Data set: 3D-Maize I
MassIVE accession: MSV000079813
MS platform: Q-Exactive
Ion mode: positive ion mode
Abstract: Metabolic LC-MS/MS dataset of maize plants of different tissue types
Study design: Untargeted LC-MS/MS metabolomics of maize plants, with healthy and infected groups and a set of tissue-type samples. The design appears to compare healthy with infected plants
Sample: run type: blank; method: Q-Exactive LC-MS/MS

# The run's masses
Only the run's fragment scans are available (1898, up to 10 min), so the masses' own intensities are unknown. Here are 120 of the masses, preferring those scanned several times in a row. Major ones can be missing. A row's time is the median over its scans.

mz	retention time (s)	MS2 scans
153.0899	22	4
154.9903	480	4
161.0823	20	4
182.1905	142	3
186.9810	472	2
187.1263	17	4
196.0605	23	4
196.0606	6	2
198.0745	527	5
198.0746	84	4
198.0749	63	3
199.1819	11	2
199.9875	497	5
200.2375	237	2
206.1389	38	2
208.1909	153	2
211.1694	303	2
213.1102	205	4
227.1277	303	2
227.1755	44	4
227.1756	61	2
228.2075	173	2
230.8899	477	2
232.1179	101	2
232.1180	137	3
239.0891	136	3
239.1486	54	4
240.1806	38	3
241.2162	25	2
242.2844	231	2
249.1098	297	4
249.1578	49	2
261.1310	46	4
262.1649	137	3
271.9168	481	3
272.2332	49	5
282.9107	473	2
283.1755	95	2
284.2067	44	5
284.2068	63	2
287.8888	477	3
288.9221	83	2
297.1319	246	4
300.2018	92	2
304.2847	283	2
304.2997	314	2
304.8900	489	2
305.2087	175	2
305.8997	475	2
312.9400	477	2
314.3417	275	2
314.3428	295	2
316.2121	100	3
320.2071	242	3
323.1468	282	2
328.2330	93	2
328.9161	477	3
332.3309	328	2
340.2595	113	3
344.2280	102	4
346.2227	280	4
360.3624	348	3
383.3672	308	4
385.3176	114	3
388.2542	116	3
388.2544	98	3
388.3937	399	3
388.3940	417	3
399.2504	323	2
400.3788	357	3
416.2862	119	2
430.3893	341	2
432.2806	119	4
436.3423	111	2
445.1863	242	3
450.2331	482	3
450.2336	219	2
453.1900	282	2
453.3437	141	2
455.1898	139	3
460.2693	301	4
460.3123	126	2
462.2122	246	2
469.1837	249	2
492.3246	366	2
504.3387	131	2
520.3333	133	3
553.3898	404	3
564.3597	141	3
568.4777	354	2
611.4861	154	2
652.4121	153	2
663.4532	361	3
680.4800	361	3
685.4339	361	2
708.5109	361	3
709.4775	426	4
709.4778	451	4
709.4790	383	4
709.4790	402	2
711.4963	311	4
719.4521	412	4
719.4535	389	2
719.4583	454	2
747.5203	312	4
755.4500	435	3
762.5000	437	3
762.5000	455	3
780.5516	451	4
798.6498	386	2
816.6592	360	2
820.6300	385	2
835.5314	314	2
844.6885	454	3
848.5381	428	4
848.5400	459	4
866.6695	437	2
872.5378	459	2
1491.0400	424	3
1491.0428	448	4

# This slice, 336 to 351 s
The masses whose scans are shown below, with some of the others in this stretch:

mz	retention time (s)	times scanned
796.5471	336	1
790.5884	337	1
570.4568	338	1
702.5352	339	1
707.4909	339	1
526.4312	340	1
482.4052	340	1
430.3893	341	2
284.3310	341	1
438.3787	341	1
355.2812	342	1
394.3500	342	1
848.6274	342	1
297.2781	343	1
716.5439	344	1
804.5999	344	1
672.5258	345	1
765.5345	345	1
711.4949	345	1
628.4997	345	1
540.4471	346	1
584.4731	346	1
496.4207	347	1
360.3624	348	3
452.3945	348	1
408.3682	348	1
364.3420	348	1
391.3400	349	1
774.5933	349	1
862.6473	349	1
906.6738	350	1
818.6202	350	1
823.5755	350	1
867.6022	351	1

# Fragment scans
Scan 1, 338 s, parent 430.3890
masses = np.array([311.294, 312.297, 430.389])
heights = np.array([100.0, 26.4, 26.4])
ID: Tentatively bis(2-hydroxyethyl)-methyl-(2-octadecanoyloxyethyl)azanium, CCCCCCCCCCCCCCCCCC(=O)OCC[N+](C)(CCO)CCO or a related isomer (C25H52NO4, [M]+). Confidence 0.62.

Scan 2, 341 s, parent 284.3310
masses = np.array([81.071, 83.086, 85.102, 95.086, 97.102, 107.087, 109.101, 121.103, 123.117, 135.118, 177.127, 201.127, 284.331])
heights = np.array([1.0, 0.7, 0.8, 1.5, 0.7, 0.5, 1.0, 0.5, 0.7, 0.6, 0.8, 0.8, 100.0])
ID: Ion formula C19H42N+; adduct and structure open.

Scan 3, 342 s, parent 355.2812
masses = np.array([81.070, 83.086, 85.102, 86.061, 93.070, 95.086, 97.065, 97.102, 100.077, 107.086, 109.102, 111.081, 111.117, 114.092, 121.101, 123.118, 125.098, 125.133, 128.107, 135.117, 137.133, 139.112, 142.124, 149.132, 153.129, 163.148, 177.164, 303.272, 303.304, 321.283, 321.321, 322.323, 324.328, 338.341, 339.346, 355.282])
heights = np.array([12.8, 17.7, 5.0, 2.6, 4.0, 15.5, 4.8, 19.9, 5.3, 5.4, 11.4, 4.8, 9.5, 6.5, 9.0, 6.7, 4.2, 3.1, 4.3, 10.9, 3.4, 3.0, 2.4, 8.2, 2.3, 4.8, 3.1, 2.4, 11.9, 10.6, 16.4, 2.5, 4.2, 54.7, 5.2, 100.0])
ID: Best ion formula, uncertain: C19H40NaO4+. Another ion of the same compound would help confirm this. Confidence 0.68.

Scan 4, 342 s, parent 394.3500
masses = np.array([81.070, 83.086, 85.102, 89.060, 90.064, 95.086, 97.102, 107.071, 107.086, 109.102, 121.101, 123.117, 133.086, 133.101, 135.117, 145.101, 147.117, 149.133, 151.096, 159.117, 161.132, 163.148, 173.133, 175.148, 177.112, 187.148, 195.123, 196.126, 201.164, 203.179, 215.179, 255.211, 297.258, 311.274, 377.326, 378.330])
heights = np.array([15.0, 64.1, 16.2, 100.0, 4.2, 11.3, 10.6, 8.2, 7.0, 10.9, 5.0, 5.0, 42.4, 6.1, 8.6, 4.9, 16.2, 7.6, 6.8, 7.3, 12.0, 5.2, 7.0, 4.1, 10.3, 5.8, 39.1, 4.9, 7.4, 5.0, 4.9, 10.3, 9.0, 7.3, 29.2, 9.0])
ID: Best ion formula, uncertain: C21H48NO5+. This scan alone may not settle the call. Confidence 0.65.
Possible structures for C21H44O5 [M+NH4]+ (probability):
  2-[2-[2-(2-tridecoxyethoxy)ethoxy]ethoxy]ethanol, CCCCCCCCCCCCCOCCOCCOCCOCCO (21%)
  2-[2-[2-[2-(11-methyldodecoxy)ethoxy]ethoxy]ethoxy]ethanol, CC(C)CCCCCCCCCCOCCOCCOCCOCCO (3%)
  none of these (76%)

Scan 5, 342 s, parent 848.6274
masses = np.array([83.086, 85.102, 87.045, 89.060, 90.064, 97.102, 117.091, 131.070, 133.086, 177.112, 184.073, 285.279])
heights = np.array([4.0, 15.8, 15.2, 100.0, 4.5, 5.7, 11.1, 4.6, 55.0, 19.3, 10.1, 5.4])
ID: Likely formula C42H86O15 ([M+NH4]+, ion C42H90NO15+). Confidence 0.78. Likely class: Organooxygen compounds.
Possible structures for C42H86O15 [M+NH4]+ (probability):
  CCCCCCCCCCCCCCOCCOCCOCCOCCOCCOCCOCCOCCOCCOCCOCCOCCOCCOCCO (47%)
  none of these (53%)

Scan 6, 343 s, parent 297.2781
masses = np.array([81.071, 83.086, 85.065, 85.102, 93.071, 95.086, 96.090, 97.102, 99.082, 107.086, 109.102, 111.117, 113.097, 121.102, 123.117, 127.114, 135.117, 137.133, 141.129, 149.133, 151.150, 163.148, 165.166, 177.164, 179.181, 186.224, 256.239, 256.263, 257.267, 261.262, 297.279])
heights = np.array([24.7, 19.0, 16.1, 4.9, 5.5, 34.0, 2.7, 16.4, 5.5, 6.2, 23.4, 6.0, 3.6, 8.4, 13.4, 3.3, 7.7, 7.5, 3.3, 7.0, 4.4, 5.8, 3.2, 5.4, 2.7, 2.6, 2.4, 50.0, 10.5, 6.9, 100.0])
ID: Likely formula C19H36O2 ([M+H]+, ion C19H37O2+). Confidence 0.84.

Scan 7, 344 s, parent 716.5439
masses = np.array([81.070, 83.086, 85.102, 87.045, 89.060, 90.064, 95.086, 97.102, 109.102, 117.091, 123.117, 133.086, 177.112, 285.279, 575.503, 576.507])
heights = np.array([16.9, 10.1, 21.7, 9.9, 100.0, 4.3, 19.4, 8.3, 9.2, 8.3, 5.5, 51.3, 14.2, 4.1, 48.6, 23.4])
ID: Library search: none. No formula scored well. Low-mass fragments fit 95.086 C7H11+, 89.060 C4H9O2+, 85.102 C6H13+, 83.086 C6H11+, 81.070 C6H9+.

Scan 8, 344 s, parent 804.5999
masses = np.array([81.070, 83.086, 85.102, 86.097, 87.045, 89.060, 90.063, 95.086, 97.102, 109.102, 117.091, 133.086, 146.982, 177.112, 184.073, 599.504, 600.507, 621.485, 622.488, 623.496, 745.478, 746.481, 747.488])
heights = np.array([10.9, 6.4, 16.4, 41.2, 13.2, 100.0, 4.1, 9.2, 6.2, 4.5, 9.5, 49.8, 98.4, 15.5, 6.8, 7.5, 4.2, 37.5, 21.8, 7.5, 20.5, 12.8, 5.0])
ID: Best ion formula, uncertain: C40H86NO14+. Confidence 0.86. Likely class: Organooxygen compounds. This scan alone may not settle the call.

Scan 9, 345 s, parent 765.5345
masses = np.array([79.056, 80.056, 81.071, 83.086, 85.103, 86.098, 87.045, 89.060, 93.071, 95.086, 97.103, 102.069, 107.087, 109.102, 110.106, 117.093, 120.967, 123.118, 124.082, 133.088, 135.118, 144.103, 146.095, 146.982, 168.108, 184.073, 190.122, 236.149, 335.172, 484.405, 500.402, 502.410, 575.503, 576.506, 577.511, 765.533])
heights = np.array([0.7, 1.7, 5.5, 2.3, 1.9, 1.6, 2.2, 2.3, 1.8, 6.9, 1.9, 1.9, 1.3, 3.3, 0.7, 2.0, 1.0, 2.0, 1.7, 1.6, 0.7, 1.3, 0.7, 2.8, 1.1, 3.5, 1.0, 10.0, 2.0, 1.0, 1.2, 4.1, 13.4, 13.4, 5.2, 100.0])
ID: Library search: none. No formula scored well. Low-mass fragments fit 109.102 C8H13+, 95.086 C7H11+, 89.060 C4H9O2+, 83.086 C6H11+, 81.071 C6H9+.

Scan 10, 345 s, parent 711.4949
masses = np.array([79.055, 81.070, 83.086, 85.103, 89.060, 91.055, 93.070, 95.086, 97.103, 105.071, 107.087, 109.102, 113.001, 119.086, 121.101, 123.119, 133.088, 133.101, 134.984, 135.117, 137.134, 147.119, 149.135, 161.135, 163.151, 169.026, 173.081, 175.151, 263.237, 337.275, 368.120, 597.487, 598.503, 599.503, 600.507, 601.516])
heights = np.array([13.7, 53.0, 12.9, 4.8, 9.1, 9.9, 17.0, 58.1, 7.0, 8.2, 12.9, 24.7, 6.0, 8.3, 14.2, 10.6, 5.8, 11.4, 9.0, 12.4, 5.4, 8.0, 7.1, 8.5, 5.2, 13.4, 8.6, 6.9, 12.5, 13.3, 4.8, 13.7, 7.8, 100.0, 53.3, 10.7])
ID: Likely CCCCCC=CCC=CCCCCCCCC(=O)OCC(COP(=O)(O)OC)OC(=O)CCCCCCCC=CCC=CCCCCC or a close isomer (C40H71O8P, [M+H]+). Confidence 0.76.
Possible structures for C40H71O8P [M+H]+ (probability):
  CCCCCC=CCC=CCCCCCCCC(=O)OCC(COP(=O)(O)OC)OC(=O)CCCCCCCC=CCC=CCCCCC (22%)
  none of these (78%)

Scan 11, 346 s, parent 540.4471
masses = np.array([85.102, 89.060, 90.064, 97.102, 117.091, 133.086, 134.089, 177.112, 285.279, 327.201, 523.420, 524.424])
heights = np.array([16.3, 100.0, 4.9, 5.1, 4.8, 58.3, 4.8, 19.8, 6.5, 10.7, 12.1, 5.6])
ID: Tentatively CCCCCCCCCCCCCCOCCOCCOCCOCCOCCOCCOCCO or a related isomer (C28H58O8, [M+NH4]+). Confidence 0.53. Likely class: Organooxygen compounds.

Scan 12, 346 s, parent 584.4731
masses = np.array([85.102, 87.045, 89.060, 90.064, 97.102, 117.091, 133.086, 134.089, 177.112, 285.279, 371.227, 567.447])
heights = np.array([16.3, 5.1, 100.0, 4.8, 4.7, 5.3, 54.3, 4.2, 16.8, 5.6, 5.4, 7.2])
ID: Tentatively CCCCCCCCCCCCCCOCCOCCOCCOCCOCCOCCOCCOCCO or a related isomer (C30H62O9, [M+NH4]+). Confidence 0.59. Likely class: Organooxygen compounds. This scan alone may not settle the call.

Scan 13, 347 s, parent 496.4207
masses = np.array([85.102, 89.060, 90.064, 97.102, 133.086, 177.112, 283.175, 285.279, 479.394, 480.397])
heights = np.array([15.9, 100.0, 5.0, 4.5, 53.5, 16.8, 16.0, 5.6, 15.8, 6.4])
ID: Likely formula C26H54O7 ([M+NH4]+, ion C26H58NO7+). Confidence 0.88.

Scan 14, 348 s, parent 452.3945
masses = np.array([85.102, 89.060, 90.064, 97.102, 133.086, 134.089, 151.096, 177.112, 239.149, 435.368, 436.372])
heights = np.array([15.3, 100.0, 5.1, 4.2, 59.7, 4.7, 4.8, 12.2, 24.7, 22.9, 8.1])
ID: Tentatively CCCCCCCCCCCCCCOCCOCCOCCOCCOCCO or a related isomer (C24H50O6, [M+NH4]+). Confidence 0.55. Likely class: Organooxygen compounds.

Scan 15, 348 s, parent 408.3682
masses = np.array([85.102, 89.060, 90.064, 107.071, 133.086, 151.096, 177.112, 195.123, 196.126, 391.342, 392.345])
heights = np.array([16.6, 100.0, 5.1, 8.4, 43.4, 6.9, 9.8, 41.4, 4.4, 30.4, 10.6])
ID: Tentatively 2-[2-[2-(2-tetradecoxyethoxy)ethoxy]ethoxy]ethanol, CCCCCCCCCCCCCCOCCOCCOCCOCCO or a related isomer (C22H46O5, [M+NH4]+). Confidence 0.69. Likely class: Organooxygen compounds.

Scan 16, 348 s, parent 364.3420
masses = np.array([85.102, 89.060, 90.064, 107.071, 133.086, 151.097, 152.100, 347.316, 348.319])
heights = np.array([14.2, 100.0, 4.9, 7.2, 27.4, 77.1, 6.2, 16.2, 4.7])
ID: Tentatively 2-[2-(2-tetradecoxyethoxy)ethoxy]ethanol, CCCCCCCCCCCCCCOCCOCCOCCO or a related isomer (C20H42O4, [M+NH4]+). Confidence 0.61. Likely class: Organooxygen compounds.

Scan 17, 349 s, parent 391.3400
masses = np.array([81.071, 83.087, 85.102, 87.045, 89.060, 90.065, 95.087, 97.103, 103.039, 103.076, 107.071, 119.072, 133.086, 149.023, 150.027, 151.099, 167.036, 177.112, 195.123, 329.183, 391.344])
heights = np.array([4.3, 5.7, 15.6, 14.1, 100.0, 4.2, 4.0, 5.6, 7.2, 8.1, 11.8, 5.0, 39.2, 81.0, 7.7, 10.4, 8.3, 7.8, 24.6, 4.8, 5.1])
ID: Elutes with scan 15, and together they fit one molecule, C22H46O5, as [M+NH4]+ there and [M+H]+ here. Tentatively 2-[2-[2-(2-tetradecoxyethoxy)ethoxy]ethoxy]ethanol, CCCCCCCCCCCCCCOCCOCCOCCOCCO or a related isomer (C22H46O5, [M+H]+). Confidence 0.69. Likely class: Organooxygen compounds.

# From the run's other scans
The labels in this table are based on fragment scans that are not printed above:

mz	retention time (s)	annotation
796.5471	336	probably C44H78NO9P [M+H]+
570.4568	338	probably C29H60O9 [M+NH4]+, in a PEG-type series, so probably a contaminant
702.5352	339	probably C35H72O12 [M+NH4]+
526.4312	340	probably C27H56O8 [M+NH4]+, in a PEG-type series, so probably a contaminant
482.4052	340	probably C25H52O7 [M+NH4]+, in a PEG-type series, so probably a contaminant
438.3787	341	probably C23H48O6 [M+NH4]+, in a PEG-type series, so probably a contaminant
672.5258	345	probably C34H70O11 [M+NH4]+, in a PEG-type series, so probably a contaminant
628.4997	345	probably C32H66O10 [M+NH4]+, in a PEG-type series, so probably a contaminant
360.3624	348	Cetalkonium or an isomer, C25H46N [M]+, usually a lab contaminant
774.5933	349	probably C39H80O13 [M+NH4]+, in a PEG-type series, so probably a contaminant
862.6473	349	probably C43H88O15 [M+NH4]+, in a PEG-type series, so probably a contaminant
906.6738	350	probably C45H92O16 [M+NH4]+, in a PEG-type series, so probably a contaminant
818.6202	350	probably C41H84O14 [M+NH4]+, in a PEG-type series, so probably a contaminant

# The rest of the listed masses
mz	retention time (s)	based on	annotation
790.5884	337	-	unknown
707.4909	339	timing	probably [M+Na]+ of the molecule that gives 702.5352 (C35H72O12)
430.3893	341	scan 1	tentatively bis(2-hydroxyethyl)-methyl-(2-octadecanoyloxyethyl)azanium or an isomer, C25H52NO4 [M]+, usually a lab contaminant
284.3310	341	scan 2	probably C19H42N+
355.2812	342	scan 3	tentatively C19H40NaO4+
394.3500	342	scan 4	tentatively C21H48NO5+, in a PEG-type series, so probably a contaminant
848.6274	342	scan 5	probably C42H86O15 [M+NH4]+
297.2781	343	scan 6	probably C19H36O2 [M+H]+
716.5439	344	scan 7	unknown
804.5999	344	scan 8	tentatively C40H86NO14+
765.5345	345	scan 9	unknown
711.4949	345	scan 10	likely CCCCCC=CCC=CCCCCCCCC(=O)OCC(COP(=O)(O)OC)OC(=O)CCCCCCCC=CCC=CCCCCC or an isomer, C40H71O8P [M+H]+
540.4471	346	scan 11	tentatively CCCCCCCCCCCCCCOCCOCCOCCOCCOCCOCCOCCO or an isomer, C28H58O8 [M+NH4]+, usually a lab contaminant
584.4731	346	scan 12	tentatively CCCCCCCCCCCCCCOCCOCCOCCOCCOCCOCCOCCOCCO or an isomer, C30H62O9 [M+NH4]+, usually a lab contaminant
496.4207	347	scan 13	probably C26H54O7 [M+NH4]+, in a PEG-type series, so probably a contaminant
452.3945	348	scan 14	tentatively CCCCCCCCCCCCCCOCCOCCOCCOCCOCCO or an isomer, C24H50O6 [M+NH4]+, usually a lab contaminant
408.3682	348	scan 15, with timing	probably [M+NH4]+ of the molecule that gives 391.3400 (C22H46O5), usually a lab contaminant
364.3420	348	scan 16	tentatively 2-[2-(2-tetradecoxyethoxy)ethoxy]ethanol or an isomer, C20H42O4 [M+NH4]+, usually a lab contaminant
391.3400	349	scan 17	tentatively 2-[2-[2-(2-tetradecoxyethoxy)ethoxy]ethoxy]ethanol or an isomer, C22H46O5 [M+H]+, usually a lab contaminant
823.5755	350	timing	probably [M+Na]+ of the molecule that gives 818.6202 (C41H84O14), in a PEG-type series, so probably a contaminant
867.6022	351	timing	probably [M+Na]+ of the molecule that gives 862.6473 (C43H88O15), in a PEG-type series, so probably a contaminant

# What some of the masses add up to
- At 339 s, 2 masses probably come from one molecule, C35H72O12: 702.5352 [M+NH4]+ and 707.4909 [M+Na]+.
- At 349 s, 2 masses probably come from one molecule, tentatively 2-[2-[2-(2-tetradecoxyethoxy)ethoxy]ethoxy]ethanol or an isomer (C22H46O5), usually a lab contaminant: 391.3400 [M+H]+ and 408.3682 [M+NH4]+.
- At 349 s, 2 masses probably come from one molecule, C43H88O15, in a PEG-type series, so probably a contaminant: 862.6473 [M+NH4]+ and 867.6022 [M+Na]+.
- At 350 s, 2 masses probably come from one molecule, C41H84O14, in a PEG-type series, so probably a contaminant: 818.6202 [M+NH4]+ and 823.5755 [M+Na]+.